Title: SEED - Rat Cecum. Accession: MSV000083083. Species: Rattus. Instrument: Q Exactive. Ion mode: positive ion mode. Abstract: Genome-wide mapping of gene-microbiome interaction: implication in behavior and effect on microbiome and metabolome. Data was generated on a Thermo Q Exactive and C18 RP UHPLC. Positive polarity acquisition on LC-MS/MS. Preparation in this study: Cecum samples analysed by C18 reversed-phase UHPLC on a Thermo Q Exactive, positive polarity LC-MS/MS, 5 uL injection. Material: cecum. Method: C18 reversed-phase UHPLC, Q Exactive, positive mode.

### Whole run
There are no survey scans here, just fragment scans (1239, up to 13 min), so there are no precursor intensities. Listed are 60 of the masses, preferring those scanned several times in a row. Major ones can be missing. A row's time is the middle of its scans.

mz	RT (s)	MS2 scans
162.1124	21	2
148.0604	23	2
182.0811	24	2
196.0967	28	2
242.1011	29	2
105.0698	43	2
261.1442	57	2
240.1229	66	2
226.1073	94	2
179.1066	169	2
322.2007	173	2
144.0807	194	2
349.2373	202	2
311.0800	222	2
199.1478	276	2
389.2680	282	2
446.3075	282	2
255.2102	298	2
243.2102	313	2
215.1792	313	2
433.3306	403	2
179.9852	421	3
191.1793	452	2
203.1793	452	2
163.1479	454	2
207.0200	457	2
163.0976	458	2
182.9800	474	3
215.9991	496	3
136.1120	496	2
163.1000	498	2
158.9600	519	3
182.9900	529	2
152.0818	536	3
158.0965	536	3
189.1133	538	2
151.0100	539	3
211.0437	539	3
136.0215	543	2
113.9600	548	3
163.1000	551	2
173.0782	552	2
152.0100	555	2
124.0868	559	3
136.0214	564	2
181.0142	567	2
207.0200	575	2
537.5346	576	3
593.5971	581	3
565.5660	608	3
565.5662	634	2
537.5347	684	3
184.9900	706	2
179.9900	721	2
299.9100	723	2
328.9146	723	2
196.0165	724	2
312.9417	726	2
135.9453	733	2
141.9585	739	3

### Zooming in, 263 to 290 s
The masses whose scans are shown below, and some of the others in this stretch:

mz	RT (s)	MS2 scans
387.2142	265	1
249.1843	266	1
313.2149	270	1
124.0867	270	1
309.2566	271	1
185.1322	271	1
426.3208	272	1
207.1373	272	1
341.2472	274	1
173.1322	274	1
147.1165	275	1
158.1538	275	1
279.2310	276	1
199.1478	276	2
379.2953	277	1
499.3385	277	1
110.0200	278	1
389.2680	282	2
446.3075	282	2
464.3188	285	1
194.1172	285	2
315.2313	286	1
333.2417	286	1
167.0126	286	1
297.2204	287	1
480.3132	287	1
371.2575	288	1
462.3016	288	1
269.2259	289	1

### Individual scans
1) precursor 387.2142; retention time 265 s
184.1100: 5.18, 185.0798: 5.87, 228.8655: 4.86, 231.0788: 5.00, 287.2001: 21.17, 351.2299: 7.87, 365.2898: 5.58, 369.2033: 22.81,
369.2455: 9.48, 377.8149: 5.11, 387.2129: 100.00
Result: Tentative composition C21H32NaO5+.
Structure candidates for C21H32O5 [M+Na]+, most likely first: 0.20 Tetrahydrocortisone, CC12CCC(O)CC1CCC1C2C(=O)CC2(C)C1CCC2(O)C(=O)CO; 0.80 other

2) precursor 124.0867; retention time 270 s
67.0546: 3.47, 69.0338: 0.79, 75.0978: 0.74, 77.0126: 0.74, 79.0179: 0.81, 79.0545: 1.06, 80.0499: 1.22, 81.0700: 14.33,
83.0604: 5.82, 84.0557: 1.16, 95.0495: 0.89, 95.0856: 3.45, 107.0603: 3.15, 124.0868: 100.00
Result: Composition C6H10N3+; not identified further.

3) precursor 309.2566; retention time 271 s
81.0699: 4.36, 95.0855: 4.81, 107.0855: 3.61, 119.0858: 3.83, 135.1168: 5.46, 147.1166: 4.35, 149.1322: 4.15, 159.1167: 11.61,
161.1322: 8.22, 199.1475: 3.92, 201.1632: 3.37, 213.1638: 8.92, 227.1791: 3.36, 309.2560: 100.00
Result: Tentative composition C23H33+. This ion alone may not settle the call.

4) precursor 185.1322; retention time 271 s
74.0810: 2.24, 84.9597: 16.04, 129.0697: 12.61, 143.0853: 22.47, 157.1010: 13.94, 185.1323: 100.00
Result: Tentative composition C14H17+.

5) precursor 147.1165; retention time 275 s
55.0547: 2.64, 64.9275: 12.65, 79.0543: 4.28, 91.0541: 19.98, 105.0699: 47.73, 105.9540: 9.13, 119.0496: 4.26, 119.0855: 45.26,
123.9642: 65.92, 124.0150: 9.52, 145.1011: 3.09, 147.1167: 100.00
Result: Tentative composition C11H15+.

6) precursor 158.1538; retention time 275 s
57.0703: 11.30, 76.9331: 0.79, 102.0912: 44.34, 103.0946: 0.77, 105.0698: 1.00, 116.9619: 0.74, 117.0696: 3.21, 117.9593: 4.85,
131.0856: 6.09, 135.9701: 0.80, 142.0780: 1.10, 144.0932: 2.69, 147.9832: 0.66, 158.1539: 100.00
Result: C9H20NO+; most likely C9H19NO as [M+H]+. No structure assigned. A better scan would help confirm this.

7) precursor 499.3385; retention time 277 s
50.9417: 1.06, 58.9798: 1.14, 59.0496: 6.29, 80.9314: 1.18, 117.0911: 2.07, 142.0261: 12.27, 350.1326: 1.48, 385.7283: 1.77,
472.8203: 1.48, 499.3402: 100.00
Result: Ranked ion formulas (unconfirmed): C24H52O8P+ 0.23. By mass alone: 117.0911 C6H13O2+, 59.0496 C3H7O+.

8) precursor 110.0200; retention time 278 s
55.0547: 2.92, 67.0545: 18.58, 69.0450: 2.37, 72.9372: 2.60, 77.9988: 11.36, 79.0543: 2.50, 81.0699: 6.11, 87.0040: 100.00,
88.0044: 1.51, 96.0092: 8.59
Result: Not annotated.

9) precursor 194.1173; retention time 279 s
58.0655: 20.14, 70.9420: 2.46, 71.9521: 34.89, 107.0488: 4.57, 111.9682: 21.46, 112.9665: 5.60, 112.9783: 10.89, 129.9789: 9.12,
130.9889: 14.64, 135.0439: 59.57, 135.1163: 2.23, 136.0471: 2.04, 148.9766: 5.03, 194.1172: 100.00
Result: C11H16NO2+; most likely C11H16NO2 as [M]+. No structure assigned.

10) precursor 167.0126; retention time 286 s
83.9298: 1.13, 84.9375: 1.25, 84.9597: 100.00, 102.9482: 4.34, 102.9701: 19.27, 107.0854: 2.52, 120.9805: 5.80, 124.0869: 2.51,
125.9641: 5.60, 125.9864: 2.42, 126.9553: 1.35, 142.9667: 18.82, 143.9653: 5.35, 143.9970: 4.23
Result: Likely inorganic or metal-containing ion.

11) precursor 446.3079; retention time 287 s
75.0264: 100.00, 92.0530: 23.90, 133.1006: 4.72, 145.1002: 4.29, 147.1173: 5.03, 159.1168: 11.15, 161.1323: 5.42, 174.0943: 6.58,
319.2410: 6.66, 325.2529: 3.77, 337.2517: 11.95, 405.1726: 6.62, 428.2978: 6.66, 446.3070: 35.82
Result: Tentative composition C27H44NO2S+.
Structure candidates, most likely first: 0.17 CSCCNC(=O)CCC(C)C1CCC2C3C(O)C(O)C4CC(O)CCC4(C)C3CCC12C as [M+H-2H2O]+; 0.06 CSCCNC(=O)CCC(C)C1CCC2C3C(O)CC4CC(=O)CCC4(C)C3CCC12C as [M+H-H2O]+ (in silico); 0.77 other

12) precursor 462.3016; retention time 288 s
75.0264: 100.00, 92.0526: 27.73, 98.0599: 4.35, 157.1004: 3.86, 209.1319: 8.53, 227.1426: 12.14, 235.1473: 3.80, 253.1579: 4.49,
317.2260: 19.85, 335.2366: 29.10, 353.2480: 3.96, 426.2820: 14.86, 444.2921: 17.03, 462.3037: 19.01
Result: [M+H-H2O]+ of C27H45NO4S; best candidate, uncertain: CSCCNC(=O)CCC(C)C1CCC2C3C(=O)CC4CC(O)CCC4(C)C3CC(O)C12C.
Structure candidates for C27H45NO4S [M+H-H2O]+, most likely first: 0.58 CSCCNC(=O)CCC(C)C1CCC2C3C(=O)CC4CC(O)CCC4(C)C3CC(O)C12C; 0.42 other

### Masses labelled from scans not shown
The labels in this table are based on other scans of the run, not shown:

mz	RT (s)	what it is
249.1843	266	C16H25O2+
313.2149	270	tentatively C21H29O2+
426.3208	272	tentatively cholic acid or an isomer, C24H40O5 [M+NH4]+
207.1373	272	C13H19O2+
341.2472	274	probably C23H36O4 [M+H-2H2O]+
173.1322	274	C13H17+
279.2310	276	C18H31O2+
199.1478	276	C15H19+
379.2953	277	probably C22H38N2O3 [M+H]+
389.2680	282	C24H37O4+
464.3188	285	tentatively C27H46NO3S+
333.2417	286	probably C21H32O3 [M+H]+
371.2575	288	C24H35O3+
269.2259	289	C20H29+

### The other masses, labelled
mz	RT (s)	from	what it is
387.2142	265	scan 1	tentatively C21H32NaO5+
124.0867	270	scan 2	probably C6H10N3+
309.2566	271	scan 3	tentatively C23H33+
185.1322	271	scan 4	tentatively C14H17+
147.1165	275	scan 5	tentatively C11H15+
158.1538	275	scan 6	probably C9H19NO [M+H]+
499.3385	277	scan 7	unknown
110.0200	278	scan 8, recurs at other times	unknown (perhaps background, or a peak's tail)
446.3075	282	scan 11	tentatively C27H44NO2S+
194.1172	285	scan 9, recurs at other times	probably C11H16NO2 [M]+ (perhaps background, or a peak's tail)
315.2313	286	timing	probably [M+H-H2O]+ of the molecule that gives 333.2417 (C21H32O3)
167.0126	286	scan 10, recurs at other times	probably an inorganic or metal-containing ion (perhaps background, or a peak's tail)
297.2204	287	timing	probably [M+H-2H2O]+ of the molecule that gives 333.2417 (C21H32O3)
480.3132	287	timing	probably [M+H]+ of the molecule that gives 462.3016 (C27H45NO4S)
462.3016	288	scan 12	tentatively CSCCNC(=O)CCC(C)C1CCC2C3C(=O)CC4CC(O)CCC4(C)C3CC(O)C12C, C27H45NO4S [M+H-H2O]+

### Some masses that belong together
- At 286 s, 3 masses probably come from one molecule, C21H32O3: 333.2417 [M+H]+, 315.2313 [M+H-H2O]+ and 297.2204 [M+H-2H2O]+.
- At 288 s, 2 masses probably come from one molecule, tentatively CSCCNC(=O)CCC(C)C1CCC2C3C(=O)CC4CC(O)CCC4(C)C3CC(O)C12C (C27H45NO4S): 462.3016 [M+H-H2O]+ and 480.3132 [M+H]+.